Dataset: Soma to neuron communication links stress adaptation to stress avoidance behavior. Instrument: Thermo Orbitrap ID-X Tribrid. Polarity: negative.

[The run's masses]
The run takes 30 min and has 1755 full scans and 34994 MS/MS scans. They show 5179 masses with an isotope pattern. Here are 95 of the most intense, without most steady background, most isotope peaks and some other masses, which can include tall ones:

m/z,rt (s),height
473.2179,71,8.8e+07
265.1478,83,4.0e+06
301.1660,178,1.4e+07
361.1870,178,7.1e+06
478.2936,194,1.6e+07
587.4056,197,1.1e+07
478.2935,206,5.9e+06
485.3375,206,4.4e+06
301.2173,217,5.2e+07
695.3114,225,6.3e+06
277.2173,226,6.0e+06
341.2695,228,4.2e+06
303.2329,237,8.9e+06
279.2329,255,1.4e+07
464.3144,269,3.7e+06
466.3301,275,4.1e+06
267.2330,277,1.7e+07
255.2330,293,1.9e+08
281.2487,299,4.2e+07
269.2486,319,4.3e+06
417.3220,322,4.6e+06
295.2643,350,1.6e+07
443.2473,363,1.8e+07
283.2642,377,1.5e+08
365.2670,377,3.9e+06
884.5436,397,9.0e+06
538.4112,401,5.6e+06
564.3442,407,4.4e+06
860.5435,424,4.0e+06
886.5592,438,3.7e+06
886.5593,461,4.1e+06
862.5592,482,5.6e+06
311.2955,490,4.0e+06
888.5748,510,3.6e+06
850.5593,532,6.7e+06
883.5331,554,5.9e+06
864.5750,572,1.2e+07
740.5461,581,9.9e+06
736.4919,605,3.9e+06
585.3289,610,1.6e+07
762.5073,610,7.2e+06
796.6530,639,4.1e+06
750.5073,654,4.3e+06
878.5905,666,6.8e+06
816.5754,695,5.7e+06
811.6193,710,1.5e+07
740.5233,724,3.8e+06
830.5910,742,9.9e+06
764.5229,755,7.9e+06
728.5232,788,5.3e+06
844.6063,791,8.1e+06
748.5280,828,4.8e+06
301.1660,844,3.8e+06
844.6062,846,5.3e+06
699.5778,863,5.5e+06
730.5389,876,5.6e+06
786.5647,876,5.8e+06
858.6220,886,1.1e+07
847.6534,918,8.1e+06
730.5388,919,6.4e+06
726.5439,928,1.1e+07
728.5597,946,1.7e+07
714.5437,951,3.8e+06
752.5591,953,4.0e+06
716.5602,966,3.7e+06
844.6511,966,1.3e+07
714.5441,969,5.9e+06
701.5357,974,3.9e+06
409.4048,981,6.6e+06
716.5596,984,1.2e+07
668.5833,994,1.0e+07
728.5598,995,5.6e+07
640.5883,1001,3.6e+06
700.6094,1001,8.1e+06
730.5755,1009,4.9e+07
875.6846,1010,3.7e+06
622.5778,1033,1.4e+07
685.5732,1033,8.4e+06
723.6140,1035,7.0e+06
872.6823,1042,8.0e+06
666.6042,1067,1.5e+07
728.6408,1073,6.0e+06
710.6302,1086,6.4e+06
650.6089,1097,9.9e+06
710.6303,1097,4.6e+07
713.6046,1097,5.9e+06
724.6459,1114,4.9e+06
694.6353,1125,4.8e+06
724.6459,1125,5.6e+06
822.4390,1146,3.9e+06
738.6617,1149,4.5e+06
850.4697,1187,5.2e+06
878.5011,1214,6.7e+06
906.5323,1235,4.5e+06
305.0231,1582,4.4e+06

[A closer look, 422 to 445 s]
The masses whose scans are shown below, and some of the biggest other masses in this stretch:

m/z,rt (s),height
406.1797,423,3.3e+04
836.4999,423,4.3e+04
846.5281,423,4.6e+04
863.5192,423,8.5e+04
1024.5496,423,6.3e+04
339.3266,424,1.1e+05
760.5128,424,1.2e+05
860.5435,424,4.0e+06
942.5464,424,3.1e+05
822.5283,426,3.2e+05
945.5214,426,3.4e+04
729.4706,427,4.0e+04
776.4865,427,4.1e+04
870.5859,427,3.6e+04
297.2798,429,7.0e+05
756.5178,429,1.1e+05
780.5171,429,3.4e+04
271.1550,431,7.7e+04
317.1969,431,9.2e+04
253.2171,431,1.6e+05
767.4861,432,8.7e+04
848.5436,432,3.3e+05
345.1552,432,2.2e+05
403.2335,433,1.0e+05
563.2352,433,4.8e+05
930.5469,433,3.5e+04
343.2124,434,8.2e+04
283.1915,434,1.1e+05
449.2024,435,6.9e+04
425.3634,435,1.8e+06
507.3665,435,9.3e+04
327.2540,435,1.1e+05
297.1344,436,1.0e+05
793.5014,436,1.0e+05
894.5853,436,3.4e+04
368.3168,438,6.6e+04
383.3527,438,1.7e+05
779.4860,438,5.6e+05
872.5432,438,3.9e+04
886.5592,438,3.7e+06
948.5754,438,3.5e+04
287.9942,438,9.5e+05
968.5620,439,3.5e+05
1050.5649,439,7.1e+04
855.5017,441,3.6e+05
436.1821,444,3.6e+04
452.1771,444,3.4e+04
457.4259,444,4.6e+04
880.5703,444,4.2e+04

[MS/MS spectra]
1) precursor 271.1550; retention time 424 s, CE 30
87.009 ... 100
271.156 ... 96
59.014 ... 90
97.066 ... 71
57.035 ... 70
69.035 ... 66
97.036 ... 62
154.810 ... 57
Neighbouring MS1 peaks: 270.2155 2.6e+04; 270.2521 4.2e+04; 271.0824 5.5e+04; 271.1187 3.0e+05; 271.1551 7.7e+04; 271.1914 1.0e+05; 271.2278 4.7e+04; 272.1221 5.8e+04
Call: Tentative composition C14H23O5-. Confidence 0.57. The spectrum may be mixed.
Fragment ions:
57.035 C3H5O-
59.014 C2H3O2-
69.035 C4H5O-
87.009 C3H3O3- (loss of C11H20O2)
97.066 C6H9O- (loss of C8H14O4)
271.156 C14H23O5- (precursor)

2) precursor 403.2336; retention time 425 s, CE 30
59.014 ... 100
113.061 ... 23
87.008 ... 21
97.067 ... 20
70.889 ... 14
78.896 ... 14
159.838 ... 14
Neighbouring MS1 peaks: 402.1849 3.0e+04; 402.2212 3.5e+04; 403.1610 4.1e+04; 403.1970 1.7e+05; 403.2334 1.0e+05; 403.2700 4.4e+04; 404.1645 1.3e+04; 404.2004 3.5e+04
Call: The ion is C20H35O8-. Confidence 0.98.
Fragment ions:
59.014 C2H3O2-
87.008 C3H3O3-
97.067 C6H9O-
113.061 C6H9O2-

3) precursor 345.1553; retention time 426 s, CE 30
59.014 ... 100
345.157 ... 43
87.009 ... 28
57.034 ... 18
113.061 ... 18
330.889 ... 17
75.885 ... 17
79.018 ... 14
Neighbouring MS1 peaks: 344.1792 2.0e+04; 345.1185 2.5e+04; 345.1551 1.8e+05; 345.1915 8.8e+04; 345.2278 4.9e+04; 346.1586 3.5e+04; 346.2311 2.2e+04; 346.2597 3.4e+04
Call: The ion is C16H25O8-. Confidence 0.97.
Fragment ions:
57.034 C3H5O-
59.014 C2H3O2-
87.009 C3H3O3-
113.061 C6H9O2-
345.157 C16H25O8- (precursor)

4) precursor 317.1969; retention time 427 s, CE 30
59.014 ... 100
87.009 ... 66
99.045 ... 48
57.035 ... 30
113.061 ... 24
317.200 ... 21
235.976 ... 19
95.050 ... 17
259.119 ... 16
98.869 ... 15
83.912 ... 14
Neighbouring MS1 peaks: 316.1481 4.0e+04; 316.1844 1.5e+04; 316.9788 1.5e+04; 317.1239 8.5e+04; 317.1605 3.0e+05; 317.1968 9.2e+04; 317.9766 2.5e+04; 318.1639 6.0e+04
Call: The ion is C16H29O6-. Confidence 0.98.
Fragment ions:
57.035 C3H5O-
59.014 C2H3O2-
87.009 C3H3O3-
95.050 C6H7O-
99.045 C5H7O2-
113.061 C6H9O2-
259.119 C12H19O6- (loss of C4H10)
317.200 C16H29O6- (precursor)

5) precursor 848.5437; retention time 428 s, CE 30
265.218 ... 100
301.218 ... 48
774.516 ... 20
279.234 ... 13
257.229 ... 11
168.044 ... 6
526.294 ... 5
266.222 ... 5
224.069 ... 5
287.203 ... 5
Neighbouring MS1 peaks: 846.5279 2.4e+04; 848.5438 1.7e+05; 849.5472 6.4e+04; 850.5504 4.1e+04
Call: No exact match. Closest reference: PC 38:7 ([M+CH3COO]- 862.5604), shifted by -14.0157 (-CH2). Likely C45H76NO8P, observed as [M+CH3COO]-. The formula is firmer than the structure.
Fragment ions:
168.044 C4H11NO4P-
224.069 C7H15NO5P-
265.218 C17H29O2-
279.234 C18H31O2-
301.218 C20H29O2-

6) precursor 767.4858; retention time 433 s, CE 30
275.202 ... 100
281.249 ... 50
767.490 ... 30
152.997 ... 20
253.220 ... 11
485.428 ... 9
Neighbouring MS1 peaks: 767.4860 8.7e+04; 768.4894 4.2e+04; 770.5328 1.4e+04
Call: [M-H]- of PG 18:1_18:4, C42H73O10P (rule-based lipid annotation).
Fragment ions:
152.997 C3H6O5P-
275.202 C18H27O2-
281.249 C18H33O2-
767.490 C42H72O10P- (precursor)

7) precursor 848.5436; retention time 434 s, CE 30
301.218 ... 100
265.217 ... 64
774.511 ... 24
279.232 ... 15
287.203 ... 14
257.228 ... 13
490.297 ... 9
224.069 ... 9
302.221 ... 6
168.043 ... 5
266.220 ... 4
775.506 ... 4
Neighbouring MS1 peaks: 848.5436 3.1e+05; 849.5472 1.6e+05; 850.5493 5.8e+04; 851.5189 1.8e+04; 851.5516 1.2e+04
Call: Level 3: PC 17:2_20:5 | C45H76NO8P | [M+CH3COO]-. Chain lengths come from the fragments; sn-positions and double-bond positions are open.
Fragment ions:
168.043 C4H11NO4P-
224.069 C7H15NO5P-
257.228 C19H29-
265.217 C17H29O2-
279.232 C18H31O2-
301.218 C20H29O2-

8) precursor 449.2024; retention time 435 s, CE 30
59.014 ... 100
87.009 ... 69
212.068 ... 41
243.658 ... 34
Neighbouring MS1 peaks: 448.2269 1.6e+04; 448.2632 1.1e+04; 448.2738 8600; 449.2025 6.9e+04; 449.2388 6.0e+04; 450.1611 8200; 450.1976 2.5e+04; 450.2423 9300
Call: Tentative composition C20H33O11-. Confidence 0.72.
Fragment ions:
59.014 C2H3O2-
87.009 C3H3O3-

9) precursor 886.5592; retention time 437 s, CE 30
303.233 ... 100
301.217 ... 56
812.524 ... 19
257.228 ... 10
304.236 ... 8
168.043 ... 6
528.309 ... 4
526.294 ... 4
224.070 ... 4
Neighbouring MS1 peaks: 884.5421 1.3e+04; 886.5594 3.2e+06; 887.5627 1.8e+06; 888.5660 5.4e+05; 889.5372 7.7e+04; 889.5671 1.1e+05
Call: Fragments are those of a phosphatidylcholine. Mass fits PC 20:4_20:5, C48H78NO8P, as [M+CH3COO]-.
Fragment ions:
168.043 C4H11NO4P-
224.070 C7H15NO5P-
257.228 C19H29-
301.217 C20H29O2-
303.233 C20H31O2-
526.294 C27H45NO7P-
528.309 C27H47NO7P-
812.524 C47H75NO8P- (loss of C3H6O2)

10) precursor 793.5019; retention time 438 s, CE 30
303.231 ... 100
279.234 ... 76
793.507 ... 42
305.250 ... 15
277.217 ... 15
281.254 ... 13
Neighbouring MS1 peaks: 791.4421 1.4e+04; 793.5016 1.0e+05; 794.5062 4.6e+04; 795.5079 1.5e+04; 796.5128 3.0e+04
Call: Tentative composition C44H74O10P-. A better scan would help confirm this.

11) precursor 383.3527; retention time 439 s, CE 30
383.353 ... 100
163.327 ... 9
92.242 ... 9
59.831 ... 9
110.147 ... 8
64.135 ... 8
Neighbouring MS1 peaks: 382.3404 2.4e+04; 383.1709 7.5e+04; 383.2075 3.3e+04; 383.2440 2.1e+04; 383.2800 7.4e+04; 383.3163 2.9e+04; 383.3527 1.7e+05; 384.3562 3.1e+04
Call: The ion is C24H47O3-. A better scan would help confirm this. The spectrum may be mixed.

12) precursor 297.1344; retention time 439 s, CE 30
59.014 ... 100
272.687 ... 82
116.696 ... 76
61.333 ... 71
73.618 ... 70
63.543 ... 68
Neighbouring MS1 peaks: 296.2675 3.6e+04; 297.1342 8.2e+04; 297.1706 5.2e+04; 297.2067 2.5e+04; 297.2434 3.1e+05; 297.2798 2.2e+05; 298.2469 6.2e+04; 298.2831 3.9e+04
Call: Tentative composition C15H21O6-. A better scan would help confirm this. The spectrum may be mixed.

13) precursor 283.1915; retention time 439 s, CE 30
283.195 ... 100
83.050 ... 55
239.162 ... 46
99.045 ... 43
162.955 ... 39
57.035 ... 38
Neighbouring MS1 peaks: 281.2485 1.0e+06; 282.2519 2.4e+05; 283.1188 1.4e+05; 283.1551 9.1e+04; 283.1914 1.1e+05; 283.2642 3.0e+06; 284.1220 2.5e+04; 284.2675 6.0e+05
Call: Tentative composition C16H27O4-. Confidence 0.88. The spectrum may be mixed.
Fragment ions:
57.035 C3H5O-
83.050 C5H7O-
99.045 C5H7O2- (loss of C11H20O2)
283.195 C16H27O4- (precursor)

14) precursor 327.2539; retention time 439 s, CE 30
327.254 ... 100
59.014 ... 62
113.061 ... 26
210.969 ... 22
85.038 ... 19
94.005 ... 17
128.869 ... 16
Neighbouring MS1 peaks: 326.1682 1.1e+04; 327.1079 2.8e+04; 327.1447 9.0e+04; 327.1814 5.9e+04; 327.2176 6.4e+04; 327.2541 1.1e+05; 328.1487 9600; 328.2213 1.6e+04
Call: Tentative composition C19H35O4-. Confidence 0.75. The spectrum may be mixed.
Fragment ions:
59.014 C2H3O2-
113.061 C6H9O2-
327.254 C19H35O4- (precursor)

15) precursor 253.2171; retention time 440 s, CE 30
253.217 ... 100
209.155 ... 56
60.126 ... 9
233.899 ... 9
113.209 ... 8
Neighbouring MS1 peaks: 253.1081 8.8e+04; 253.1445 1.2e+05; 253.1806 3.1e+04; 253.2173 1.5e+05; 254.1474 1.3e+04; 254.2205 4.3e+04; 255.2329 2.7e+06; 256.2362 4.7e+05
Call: The ion is C16H29O2-. A better scan would help confirm this. Confidence 0.98. The spectrum may be mixed.
Fragment ions:
209.155 C13H21O2- (loss of C3H8)
253.217 C16H29O2- (precursor)

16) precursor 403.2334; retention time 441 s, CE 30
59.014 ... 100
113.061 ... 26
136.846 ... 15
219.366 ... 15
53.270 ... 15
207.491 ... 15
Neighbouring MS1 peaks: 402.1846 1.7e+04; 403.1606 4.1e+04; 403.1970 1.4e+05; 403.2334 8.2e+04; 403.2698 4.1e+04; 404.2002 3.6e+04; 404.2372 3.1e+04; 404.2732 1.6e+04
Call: The ion is C20H35O8-. Confidence 0.98. The spectrum may be mixed.
Fragment ions:
59.014 C2H3O2-
113.061 C6H9O2-

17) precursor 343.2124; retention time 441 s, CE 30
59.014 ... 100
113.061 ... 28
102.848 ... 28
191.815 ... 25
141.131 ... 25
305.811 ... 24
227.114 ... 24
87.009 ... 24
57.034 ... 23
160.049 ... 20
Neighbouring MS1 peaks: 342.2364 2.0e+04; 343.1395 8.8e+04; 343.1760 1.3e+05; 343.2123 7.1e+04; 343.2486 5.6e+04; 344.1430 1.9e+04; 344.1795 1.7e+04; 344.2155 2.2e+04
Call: The ion is C18H31O6-. A better scan would help confirm this. Confidence 0.90. The spectrum may be mixed.
Fragment ions:
57.034 C3H5O-
59.014 C2H3O2-
87.009 C3H3O3-
113.061 C6H9O2-

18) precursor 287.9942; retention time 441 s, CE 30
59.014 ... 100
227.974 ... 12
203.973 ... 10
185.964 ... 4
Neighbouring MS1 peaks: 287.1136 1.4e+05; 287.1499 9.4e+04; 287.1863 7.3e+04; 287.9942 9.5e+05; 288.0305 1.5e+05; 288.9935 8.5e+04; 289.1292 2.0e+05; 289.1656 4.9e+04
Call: Candidate ion formulas, none certain: C8H8N3O5P2- 0.55. Top candidate: [M-H]- of C8H9N3O5P2. If C8H8N3O5P2-: assigned ions: 227.974 C6H4N3O3P2-, 203.973 C4H4N3O3P2-, 59.014 C2H3O2-. Precursor loses C2H4O2 to 227.974.

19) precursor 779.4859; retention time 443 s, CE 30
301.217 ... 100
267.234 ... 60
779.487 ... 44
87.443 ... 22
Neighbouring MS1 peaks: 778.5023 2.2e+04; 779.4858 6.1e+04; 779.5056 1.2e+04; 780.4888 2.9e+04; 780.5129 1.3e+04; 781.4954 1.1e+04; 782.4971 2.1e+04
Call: Tentative composition C43H72O10P-.
Fragment ions:
301.217 C20H29O2-
779.487 C43H72O10P- (precursor)

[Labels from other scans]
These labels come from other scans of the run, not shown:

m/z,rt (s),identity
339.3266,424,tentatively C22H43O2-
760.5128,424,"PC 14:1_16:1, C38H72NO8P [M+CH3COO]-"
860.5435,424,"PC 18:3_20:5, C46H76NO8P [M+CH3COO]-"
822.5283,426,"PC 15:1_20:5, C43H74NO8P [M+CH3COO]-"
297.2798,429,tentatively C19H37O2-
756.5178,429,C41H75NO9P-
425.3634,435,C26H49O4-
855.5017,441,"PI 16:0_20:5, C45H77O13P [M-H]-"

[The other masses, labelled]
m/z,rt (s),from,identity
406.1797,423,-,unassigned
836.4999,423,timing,probably [M+Cl]- of the molecule that gives 860.5435 (PC 18:3_20:5)
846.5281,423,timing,probably [M+HCOO]- of the molecule that gives 860.5435 (PC 18:3_20:5)
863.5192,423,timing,probably [M+NO3]- of the molecule that gives 860.5435 (PC 18:3_20:5)
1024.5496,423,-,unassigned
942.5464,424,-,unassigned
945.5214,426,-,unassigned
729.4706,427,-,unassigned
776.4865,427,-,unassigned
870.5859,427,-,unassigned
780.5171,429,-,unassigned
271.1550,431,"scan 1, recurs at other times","tentatively C14H23O5- (the spectrum may be mixed) (perhaps background, or a peak's tail)"
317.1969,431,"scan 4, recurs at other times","C16H29O6- (perhaps background, or a peak's tail)"
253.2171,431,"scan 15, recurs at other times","probably C16H29O2- (the spectrum may be mixed) (perhaps background, or a peak's tail)"
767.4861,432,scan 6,"PG 18:1_18:4 or its isomer BMP, C42H73O10P [M-H]-"
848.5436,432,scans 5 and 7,"PC 17:2_20:5, C45H76NO8P [M+CH3COO]-"
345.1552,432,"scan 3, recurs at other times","C16H25O8- (perhaps background, or a peak's tail)"
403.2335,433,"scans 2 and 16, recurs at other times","C20H35O8- (perhaps background, or a peak's tail)"
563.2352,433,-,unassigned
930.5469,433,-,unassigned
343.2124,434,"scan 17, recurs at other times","probably C18H31O6- (the spectrum may be mixed) (perhaps background, or a peak's tail)"
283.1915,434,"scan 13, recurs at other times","tentatively C16H27O4- (the spectrum may be mixed) (perhaps background, or a peak's tail)"
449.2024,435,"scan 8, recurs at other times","tentatively C20H33O11- (perhaps background, or a peak's tail)"
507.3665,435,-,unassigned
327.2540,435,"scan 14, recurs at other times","tentatively C19H35O4- (the spectrum may be mixed) (perhaps background, or a peak's tail)"
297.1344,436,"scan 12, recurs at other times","tentatively C15H21O6- (the spectrum may be mixed) (perhaps background, or a peak's tail)"
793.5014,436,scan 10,tentatively C44H74O10P-
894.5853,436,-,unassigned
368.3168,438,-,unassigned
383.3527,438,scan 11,probably C24H47O3- (the spectrum may be mixed)
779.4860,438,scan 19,tentatively C43H72O10P-
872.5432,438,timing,probably [M+HCOO]- of the molecule that gives 886.5592 (PC 20:4_20:5)
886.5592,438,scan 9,"PC 20:4_20:5, C48H78NO8P [M+CH3COO]-"
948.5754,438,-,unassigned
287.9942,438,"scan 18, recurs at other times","unassigned (perhaps background, or a peak's tail)"
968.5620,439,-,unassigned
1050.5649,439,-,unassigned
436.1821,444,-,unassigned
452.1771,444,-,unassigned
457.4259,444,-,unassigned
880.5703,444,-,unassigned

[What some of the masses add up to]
- At 424 s, 4 masses probably come from one molecule, PC 18:3_20:5 (C46H76NO8P): 860.5435 [M+CH3COO]-, 846.5281 [M+HCOO]-, 836.4999 [M+Cl]- and 863.5192 [M+NO3]-.
- At 438 s, 2 masses probably come from one molecule, PC 20:4_20:5 (C48H78NO8P): 886.5592 [M+CH3COO]- and 872.5432 [M+HCOO]-.